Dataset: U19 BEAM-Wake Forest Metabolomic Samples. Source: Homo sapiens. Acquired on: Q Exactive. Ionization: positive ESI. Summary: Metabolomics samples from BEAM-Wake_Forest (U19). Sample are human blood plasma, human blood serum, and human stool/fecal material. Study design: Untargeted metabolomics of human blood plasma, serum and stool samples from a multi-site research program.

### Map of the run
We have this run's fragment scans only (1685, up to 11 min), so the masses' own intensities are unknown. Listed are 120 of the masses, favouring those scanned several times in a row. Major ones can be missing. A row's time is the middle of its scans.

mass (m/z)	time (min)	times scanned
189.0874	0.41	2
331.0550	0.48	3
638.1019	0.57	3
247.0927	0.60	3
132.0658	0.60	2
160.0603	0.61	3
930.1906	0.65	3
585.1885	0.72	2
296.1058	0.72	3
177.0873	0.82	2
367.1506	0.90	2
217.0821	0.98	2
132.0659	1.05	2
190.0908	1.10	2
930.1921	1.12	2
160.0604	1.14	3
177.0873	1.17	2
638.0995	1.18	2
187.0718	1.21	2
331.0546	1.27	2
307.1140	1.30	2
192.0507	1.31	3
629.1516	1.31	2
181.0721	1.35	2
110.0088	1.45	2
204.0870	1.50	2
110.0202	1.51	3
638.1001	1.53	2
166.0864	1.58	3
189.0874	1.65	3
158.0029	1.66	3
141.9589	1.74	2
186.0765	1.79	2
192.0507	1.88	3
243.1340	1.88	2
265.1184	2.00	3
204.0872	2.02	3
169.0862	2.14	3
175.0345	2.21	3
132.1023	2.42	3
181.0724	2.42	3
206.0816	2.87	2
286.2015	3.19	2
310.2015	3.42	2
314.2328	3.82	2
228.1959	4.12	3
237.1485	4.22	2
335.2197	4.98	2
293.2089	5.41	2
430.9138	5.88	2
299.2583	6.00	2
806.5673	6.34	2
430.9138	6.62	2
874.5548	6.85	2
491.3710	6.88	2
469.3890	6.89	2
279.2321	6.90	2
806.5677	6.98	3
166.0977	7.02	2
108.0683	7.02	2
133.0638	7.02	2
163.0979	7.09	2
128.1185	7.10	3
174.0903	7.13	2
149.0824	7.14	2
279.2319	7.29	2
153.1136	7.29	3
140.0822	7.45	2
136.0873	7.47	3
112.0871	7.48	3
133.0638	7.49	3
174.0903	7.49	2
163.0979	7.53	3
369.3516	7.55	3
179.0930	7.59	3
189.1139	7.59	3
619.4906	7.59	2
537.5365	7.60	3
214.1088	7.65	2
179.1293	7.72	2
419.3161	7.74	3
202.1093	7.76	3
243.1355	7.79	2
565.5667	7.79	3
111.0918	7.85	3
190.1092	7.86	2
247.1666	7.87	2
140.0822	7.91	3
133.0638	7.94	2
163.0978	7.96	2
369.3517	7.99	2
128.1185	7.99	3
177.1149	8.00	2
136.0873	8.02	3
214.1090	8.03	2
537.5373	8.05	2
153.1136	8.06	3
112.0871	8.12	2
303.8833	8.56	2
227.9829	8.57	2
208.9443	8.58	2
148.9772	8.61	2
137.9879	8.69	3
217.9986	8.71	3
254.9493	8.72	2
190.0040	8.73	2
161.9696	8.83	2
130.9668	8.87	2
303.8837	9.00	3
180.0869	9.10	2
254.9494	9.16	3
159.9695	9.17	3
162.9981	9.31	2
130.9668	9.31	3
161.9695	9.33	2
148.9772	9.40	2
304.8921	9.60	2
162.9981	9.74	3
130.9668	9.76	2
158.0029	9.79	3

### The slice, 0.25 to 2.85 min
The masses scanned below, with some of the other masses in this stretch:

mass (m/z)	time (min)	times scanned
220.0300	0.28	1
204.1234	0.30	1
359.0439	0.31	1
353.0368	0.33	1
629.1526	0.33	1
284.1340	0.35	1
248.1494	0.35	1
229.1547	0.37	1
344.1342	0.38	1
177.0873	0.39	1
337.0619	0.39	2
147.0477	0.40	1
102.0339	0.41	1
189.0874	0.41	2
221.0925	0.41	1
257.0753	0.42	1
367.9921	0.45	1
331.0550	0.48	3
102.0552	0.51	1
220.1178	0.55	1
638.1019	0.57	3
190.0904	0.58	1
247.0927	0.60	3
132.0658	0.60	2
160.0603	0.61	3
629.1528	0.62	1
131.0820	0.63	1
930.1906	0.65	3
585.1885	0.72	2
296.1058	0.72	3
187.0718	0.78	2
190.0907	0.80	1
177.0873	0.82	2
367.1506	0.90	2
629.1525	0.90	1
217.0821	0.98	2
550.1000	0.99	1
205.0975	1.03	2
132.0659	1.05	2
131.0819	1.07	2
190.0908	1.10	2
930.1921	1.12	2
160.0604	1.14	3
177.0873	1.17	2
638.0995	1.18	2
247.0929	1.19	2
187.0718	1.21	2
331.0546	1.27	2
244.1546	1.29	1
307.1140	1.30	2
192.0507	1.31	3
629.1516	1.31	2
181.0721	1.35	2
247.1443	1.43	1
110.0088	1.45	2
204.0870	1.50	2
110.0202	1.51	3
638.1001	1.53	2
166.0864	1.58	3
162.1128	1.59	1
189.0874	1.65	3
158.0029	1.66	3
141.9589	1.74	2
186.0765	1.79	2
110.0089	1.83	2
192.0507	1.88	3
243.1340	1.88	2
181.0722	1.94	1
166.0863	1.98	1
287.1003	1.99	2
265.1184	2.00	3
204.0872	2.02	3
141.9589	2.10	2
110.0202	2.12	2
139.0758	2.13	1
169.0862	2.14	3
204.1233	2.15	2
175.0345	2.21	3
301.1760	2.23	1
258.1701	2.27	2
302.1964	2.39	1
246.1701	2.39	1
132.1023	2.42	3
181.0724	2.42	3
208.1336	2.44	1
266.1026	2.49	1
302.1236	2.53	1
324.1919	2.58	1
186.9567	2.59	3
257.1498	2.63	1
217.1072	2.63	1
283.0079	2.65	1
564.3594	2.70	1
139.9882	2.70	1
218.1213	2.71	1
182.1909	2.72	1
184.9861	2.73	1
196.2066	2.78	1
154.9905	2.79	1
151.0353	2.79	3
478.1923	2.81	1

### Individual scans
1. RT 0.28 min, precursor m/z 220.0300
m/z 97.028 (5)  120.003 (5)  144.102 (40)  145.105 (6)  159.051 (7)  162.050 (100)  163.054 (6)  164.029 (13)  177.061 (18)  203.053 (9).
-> Ion formula probably C6H12KO6+. The selected precursor is its M+1 isotope peak.

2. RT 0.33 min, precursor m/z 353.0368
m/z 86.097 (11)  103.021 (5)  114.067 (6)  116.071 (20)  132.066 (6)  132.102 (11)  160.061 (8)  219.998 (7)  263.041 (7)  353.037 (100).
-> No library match. No confident formula. By mass alone: 160.061 C6H10NO4+, 132.102 C6H14NO2+, 132.066 C5H10NO3+, 116.071 C5H10NO2+, 86.097 C5H12N+.

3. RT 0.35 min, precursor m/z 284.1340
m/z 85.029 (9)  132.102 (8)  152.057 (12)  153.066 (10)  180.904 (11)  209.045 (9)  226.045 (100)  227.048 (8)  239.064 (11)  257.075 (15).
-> Ion formula probably C10H22NO8+. This ion alone may not settle the call. Some main peaks are unassigned, so the spectrum may be mixed.

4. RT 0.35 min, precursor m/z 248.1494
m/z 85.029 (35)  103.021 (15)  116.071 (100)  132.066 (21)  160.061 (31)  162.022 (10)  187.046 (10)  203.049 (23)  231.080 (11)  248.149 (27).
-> Fragment formulas: 116.071 C5H10NO2+, 85.029 C4H5O2+. Tentatively the lipid CAR 4:0;O (C11H21NO5, [M+H]+). (p = 0.58)

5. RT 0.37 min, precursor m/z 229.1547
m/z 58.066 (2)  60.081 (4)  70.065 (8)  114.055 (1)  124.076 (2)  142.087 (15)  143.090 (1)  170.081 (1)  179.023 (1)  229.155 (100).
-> [M]+ of C11H21N2O3, probably Tmap, CC(C(=O)N1CCCC1C(=O)[O-])[N+](C)(C)C. (p = 0.70). Likely class: Carboxylic acids and derivatives.
Structure candidates for C11H20N2O3 [M]+, most likely first:
- Tmap, CC(C(=O)N1CCCC1C(=O)[O-])[N+](C)(C)C, p=70%
- other, p=30%

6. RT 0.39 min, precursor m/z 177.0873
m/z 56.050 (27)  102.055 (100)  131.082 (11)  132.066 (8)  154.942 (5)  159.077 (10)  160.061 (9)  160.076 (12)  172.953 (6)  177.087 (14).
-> Peaks explained: 159.077 C6H11N2O3+, 131.082 C5H11N2O2+, 102.055 C4H8NO2+, 56.050 C3H6N+. [M+H]+ of C6H12N2O4, probably Ethylenediaminediacetic acid, O=C(O)CNCCNCC(=O)O. (p = 0.70). Likely class: Carboxylic acids and derivatives.
Structure candidates for C6H12N2O4 [M+H]+, most likely first:
- Ethylenediaminediacetic acid, O=C(O)CNCCNCC(=O)O, p=70%
- 2-[2-aminoethyl(carboxymethyl)amino]acetic acid, NCCN(CC(=O)O)CC(=O)O, p=11%
- other, p=19%

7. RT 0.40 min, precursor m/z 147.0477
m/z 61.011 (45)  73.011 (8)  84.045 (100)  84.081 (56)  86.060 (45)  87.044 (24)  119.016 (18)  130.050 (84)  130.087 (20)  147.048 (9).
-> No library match. No confident formula. Neutral losses: C2H4 to 119.016. By mass alone: 87.044 C4H7O2+, 86.060 C4H8NO+, 84.045 C4H6NO+.

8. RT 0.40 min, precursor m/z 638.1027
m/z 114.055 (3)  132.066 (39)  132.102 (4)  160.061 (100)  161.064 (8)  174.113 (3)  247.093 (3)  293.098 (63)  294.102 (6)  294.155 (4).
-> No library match. No confident formula. By mass alone: 160.061 C6H10NO4+, 132.066 C5H10NO3+.

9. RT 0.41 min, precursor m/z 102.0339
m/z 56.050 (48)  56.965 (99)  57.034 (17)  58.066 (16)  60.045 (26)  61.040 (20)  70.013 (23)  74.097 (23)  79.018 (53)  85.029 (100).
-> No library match. No confident formula.

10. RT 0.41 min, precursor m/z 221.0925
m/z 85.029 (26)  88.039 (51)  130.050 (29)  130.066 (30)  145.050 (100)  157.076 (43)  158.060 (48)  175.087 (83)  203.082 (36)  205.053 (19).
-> Assigned ions: 175.087 C10H11N2O+, 158.060 C10H8NO+, 88.039 C3H6NO2+. Likely formula C11H12N2O3 ([M+H]+, ion C11H13N2O3+). (p = 0.97).
Structure candidates for C11H12N2O3 [M+H]+, most likely first:
- Oxindolylalanine, NC(CC1C(=O)Nc2ccccc21)C(=O)O, p=33%
- O=C(O)C1CC2(O)c3ccccc3NC2N1, p=12%
- O=CC1CC2(O)c3ccccc3NC2(O)N1, p=5%
- other, p=50%

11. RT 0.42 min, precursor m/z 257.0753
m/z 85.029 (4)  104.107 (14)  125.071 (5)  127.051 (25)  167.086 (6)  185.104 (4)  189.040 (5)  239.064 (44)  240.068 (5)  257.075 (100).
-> [M+Na]+ of C8H14N2O6; best candidate, uncertain: Ethylenediaminetriacetic acid, O=C(O)CNCCN(CC(=O)O)CC(=O)O. (p = 0.54). Likely class: Carboxylic acids and derivatives.
Structure candidates for C8H14N2O6 [M+Na]+, most likely first:
- Ethylenediaminetriacetic acid, O=C(O)CNCCN(CC(=O)O)CC(=O)O, p=54%
- other, p=46%

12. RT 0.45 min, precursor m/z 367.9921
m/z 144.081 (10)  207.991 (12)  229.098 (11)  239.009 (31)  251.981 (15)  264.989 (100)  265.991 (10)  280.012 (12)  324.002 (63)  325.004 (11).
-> Likely metal adduct ion. (p = 0.78)

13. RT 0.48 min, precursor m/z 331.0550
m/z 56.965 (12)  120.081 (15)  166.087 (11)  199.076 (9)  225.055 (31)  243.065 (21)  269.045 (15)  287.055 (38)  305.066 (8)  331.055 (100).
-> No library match. No confident formula. By mass alone: 120.081 C8H10N+.

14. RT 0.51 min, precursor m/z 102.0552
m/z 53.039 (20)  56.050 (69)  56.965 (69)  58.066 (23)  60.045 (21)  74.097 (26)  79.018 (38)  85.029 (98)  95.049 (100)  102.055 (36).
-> Peaks explained: 85.029 C4H5O2+, 60.045 C2H6NO+, 58.066 C3H8N+, 56.050 C3H6N+. Composition C4H8NO2+; not identified further. May be an in-source fragment.

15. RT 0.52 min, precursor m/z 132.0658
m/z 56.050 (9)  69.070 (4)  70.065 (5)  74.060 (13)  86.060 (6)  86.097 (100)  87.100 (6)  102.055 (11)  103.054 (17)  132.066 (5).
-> Ion formula probably C5H10NO3+. May be an in-source fragment. Some main peaks are unassigned, so the spectrum may be mixed.

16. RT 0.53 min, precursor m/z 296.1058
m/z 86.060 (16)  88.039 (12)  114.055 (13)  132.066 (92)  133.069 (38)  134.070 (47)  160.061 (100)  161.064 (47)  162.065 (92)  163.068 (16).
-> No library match. No confident formula. By mass alone: 132.066 C5H10NO3+, 114.055 C5H8NO2+, 88.039 C3H6NO2+, 86.060 C4H8NO+.

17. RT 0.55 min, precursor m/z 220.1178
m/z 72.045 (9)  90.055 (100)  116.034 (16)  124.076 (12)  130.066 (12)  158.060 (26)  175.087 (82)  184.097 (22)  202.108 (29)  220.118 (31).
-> [M+H]+ of C9H17NO5, probably pantothenic acid, CC(C)(CO)C(O)C(=O)NCCC(=O)O. (p = 0.88).
Structure candidates for C9H17NO5 [M+H]+, most likely first:
- pantothenic acid, CC(C)(CO)C(O)C(=O)NCCC(=O)O, p=88%
- other, p=12%

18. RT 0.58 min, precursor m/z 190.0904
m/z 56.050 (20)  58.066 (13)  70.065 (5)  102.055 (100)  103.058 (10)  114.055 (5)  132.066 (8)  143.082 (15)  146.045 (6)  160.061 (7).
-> [M+H]+ of C7H12N2O4; best candidate, uncertain: 2-[3-(carboxymethyl)imidazolidin-1-yl]acetic acid, O=C(O)CN1CCN(CC(=O)O)C1. (p = 0.58) Likely class: Carboxylic acids and derivatives. The selected precursor is its M+1 isotope peak.

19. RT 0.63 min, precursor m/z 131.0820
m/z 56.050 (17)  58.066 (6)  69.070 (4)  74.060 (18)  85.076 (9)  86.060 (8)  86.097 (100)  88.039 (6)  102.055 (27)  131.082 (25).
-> Peaks explained: 102.055 C4H8NO2+, 86.060 C4H8NO+, 85.076 C4H9N2+, 74.060 C3H8NO+, 58.066 C3H8N+, 56.050 C3H6N+. Likely formula C5H10N2O2 ([M+H]+, ion C5H11N2O2+). Some main peaks are unassigned, so the spectrum may be mixed.

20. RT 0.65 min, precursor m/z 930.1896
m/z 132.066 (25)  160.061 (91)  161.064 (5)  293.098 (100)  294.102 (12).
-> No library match. No confident formula. By mass alone: 160.061 C6H10NO4+, 132.066 C5H10NO3+.

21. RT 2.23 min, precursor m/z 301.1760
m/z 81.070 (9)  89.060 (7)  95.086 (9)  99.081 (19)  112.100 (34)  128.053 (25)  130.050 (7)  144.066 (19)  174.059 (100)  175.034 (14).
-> Ion formula probably C14H25N2O5+. This ion alone may not settle the call. Some main peaks are unassigned, so the spectrum may be mixed.

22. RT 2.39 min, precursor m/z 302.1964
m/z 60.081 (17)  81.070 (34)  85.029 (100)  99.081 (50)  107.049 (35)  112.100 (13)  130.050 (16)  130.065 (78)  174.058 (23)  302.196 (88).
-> CAR 8:1;O, C15H27NO5, [M+H]+; acylcarnitine by its class-specific fragments. Only the carbons, unsaturation and extra oxygens of the chain are known.

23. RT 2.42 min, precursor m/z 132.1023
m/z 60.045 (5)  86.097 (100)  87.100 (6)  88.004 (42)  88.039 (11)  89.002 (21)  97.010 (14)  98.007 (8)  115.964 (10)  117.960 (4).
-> Likely formula C6H13NO2 ([M+H]+, ion C6H14NO2+). (p = 0.97). Likely class: Carboxylic acids and derivatives.
Structure candidates for C6H13NO2 [M+H]+, most likely first:
- Leucine, CC(C)CC(N)C(=O)O, p=13%
- Isoleucine, CCC(C)C(N)C(=O)O, p=6%
- Norleucine, CCCCC(N)C(=O)O, p=4%
- other, p=77%

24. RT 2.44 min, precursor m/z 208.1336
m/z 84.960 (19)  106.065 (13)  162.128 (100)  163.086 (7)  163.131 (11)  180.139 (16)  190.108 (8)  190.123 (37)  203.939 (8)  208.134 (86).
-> Composition C12H18NO2+; not identified further. (p = 1.00) Likely class: Pyridines and derivatives.

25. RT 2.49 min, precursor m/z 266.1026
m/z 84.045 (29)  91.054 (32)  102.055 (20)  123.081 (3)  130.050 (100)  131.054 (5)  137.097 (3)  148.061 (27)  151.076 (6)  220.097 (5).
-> N-Phenylacetylglutamic acid, C13H15NO5, [M+H]+, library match (level 2). SMILES O=C(O)CCC(NC(=O)Cc1ccccc1)C(=O)O A positional isomer or stereoisomer could give the same spectrum. Class: Organic acids and derivatives > Carboxylic acids and derivatives.

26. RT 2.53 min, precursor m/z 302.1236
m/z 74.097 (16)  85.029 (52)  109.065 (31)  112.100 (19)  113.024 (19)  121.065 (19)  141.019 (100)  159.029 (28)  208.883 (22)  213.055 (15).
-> Composition C13H20NO7+; not identified further. (p = 1.00) Likely class: Organooxygen compounds.

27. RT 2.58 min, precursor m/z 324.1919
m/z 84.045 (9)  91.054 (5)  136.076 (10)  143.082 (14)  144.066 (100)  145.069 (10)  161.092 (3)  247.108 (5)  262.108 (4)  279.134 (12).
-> Ion formula probably C16H26N3O4+. This ion alone may not settle the call. (p = 0.70)

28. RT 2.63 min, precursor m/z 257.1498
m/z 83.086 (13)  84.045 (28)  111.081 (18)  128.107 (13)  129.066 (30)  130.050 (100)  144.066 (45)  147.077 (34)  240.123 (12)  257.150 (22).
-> Likely formula C12H20N2O4 ([M+H]+, ion C12H21N2O4+). (p = 0.72). Likely class: Carboxylic acids and derivatives.
Structure candidates for C12H20N2O4 [M+H]+, most likely first:
- N(2)-[(2E)-3-methylhex-2-enoyl]-glutamine, CCCC(C)=CC(=O)NC(CCC(N)=O)C(=O)O, p=17%
- 5-amino-2-(hept-2-enoylamino)-5-oxopentanoic acid, CCCCC=CC(=O)NC(CCC(N)=O)C(=O)O (in silico), p=6%
- other, p=77%

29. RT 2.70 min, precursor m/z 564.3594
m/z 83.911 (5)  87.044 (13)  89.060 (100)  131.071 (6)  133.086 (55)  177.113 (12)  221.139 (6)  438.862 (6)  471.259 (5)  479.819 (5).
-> Fragment formulas: 133.086 C6H13O3+, 89.060 C4H9O2+, 87.044 C4H7O2+. Level 3: C24H50O13 | [M+NH4]+ | dodecaethylene glycol or isomer | OCCOCCOCCOCCOCCOCCOCCOCCOCCOCCOCCOCCO. Belongs to Organic oxygen compounds / Organooxygen compounds.

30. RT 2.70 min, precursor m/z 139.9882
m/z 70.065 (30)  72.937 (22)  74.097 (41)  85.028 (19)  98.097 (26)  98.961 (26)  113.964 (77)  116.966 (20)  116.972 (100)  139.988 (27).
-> Likely inorganic or metal-containing ion. (p = 0.80)

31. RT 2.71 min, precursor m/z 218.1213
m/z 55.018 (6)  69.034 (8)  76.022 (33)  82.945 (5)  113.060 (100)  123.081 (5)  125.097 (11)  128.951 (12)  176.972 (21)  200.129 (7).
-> Ion formula probably C10H20NO2S+. The call may need more than this one scan. (p = 0.71)

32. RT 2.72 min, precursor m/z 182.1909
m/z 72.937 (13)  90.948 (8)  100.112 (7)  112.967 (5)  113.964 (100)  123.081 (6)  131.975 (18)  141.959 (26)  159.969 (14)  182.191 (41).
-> Composition C12H24N+; not identified further. Some main peaks are unassigned, so the spectrum may be mixed.

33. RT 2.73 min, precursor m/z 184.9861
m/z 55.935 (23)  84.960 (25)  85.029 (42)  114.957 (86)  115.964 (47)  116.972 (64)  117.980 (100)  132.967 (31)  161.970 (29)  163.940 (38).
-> Likely inorganic or metal-containing ion. (p = 0.80)

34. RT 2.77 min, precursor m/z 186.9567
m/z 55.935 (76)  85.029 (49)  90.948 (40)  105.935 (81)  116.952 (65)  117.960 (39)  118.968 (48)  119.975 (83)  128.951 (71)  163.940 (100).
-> Likely inorganic or metal-containing ion. (p = 0.80)

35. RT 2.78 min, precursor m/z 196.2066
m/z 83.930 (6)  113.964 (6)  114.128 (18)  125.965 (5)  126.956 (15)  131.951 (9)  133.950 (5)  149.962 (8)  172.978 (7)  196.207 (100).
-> Ion formula probably C13H26N+. This scan alone may not settle the call.

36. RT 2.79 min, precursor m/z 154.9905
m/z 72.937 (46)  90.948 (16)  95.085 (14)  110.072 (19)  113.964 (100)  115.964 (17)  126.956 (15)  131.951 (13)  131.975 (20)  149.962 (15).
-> Likely inorganic or metal-containing ion. (p = 0.80)

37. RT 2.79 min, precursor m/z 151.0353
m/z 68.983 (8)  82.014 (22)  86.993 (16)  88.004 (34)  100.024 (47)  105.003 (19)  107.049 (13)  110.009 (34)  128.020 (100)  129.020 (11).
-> Likely magnesium adduct ion: MgC5H7N2O2+. This scan alone may not settle the call. (p = 0.77)

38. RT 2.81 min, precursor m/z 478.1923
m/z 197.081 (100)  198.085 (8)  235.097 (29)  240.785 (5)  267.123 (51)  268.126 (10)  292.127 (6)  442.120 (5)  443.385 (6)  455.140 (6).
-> Fragments: 267.123 C14H19O5+, 235.097 C13H15O4+, 197.081 C10H13O4+. Likely formula C20H28O12 ([M+NH4]+, ion C20H32NO12+). (p = 0.93)

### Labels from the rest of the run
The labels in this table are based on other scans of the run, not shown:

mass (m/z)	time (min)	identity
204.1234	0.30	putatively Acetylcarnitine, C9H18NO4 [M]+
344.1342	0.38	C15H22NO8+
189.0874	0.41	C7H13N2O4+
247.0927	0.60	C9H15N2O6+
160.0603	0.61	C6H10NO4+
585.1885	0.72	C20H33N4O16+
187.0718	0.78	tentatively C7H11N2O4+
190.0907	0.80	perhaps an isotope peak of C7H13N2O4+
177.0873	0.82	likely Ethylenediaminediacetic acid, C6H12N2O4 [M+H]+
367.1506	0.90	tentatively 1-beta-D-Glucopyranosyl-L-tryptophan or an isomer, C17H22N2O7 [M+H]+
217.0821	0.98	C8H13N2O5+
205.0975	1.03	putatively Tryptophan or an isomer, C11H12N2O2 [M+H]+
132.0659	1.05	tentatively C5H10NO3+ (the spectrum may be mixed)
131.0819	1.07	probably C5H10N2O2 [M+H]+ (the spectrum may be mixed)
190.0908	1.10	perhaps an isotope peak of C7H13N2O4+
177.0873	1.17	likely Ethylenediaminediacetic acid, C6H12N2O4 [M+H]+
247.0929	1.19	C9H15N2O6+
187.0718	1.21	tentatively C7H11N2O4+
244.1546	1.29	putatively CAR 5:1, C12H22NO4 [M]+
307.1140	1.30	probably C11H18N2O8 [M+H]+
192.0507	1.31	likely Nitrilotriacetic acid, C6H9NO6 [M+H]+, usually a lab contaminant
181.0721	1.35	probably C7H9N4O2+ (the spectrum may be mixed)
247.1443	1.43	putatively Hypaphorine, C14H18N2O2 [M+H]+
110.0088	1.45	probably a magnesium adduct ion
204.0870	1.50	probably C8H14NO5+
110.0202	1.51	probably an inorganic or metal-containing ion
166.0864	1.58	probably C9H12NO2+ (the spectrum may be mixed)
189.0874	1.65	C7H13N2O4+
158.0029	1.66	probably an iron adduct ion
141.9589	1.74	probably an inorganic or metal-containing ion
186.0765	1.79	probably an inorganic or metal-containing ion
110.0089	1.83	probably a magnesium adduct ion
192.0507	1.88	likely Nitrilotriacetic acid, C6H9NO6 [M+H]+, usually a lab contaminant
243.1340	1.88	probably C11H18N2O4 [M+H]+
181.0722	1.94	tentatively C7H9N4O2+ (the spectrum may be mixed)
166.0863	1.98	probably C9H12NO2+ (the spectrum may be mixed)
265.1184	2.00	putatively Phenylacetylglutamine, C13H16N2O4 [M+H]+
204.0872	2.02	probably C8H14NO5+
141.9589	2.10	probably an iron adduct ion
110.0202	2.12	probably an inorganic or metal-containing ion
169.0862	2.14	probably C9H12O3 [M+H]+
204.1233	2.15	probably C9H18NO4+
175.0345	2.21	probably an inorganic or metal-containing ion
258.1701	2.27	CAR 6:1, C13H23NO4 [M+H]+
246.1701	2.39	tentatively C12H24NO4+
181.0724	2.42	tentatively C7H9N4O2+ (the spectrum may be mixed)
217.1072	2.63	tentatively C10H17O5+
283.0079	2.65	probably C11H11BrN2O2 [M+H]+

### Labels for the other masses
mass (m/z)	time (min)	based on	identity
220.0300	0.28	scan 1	perhaps an isotope peak of C6H12KO6+
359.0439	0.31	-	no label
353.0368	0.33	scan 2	no label
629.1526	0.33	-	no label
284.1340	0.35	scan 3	tentatively C10H22NO8+ (the spectrum may be mixed)
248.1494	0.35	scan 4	tentatively CAR 4:0;O, C11H21NO5 [M+H]+
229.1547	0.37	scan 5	likely Tmap, C11H21N2O3 [M]+
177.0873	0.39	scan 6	likely Ethylenediaminediacetic acid, C6H12N2O4 [M+H]+
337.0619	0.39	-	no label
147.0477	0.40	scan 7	no label
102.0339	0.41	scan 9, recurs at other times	no label (perhaps background, or a peak's tail)
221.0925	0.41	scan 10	probably C11H12N2O3 [M+H]+
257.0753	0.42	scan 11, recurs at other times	tentatively Ethylenediaminetriacetic acid, C8H14N2O6 [M+Na]+ (perhaps background, or a peak's tail)
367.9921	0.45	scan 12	probably a metal adduct ion
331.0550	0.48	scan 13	no label
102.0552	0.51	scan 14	probably C4H8NO2+
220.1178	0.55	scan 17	likely pantothenic acid, C9H17NO5 [M+H]+
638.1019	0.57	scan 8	no label
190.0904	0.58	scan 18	perhaps an isotope peak of C7H13N2O4+
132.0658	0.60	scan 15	tentatively C5H10NO3+ (the spectrum may be mixed)
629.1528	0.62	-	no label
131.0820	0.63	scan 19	probably C5H10N2O2 [M+H]+ (the spectrum may be mixed)
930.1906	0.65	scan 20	no label
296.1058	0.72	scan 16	no label
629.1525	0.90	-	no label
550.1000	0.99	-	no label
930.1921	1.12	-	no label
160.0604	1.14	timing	probably [M+H-NH3]+ of the molecule that gives 177.0873 (likely Ethylenediaminediacetic acid)
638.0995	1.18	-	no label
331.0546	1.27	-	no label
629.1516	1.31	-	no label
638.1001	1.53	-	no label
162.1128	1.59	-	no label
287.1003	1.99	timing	probably [M+Na]+ of the molecule that gives 265.1184 (putatively Phenylacetylglutamine)
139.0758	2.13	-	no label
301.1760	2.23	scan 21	tentatively C14H25N2O5+ (the spectrum may be mixed)
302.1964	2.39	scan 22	CAR 8:1;O, C15H27NO5 [M+H]+
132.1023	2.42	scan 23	probably C6H13NO2 [M+H]+
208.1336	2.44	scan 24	C12H18NO2+
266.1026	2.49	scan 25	putatively N-Phenylacetylglutamic acid, C13H15NO5 [M+H]+
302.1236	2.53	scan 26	C13H20NO7+
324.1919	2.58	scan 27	tentatively C16H26N3O4+
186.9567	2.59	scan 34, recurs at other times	probably an inorganic or metal-containing ion (perhaps background, or a peak's tail)
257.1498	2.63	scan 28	probably C12H20N2O4 [M+H]+
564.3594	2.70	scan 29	tentatively dodecaethylene glycol or an isomer, C24H50O13 [M+NH4]+, usually a lab contaminant
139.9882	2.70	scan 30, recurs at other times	probably an inorganic or metal-containing ion (perhaps background, or a peak's tail)
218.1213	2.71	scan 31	tentatively C10H20NO2S+
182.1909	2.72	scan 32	probably C12H24N+ (the spectrum may be mixed)
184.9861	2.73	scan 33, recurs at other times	probably an inorganic or metal-containing ion (perhaps background, or a peak's tail)
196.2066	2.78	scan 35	tentatively C13H26N+
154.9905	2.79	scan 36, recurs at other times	probably an inorganic or metal-containing ion (perhaps background, or a peak's tail)
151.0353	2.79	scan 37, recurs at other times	probably a magnesium adduct ion (perhaps background, or a peak's tail)
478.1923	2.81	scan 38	probably C20H28O12 [M+NH4]+

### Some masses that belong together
- At 1.17 min, 2 masses probably come from one molecule, likely Ethylenediaminediacetic acid (C6H12N2O4): 177.0873 [M+H]+ and 160.0604 [M+H-NH3]+.
- At 2.00 min, 2 masses probably come from one molecule, putatively Phenylacetylglutamine (C13H16N2O4): 265.1184 [M+H]+ and 287.1003 [M+Na]+.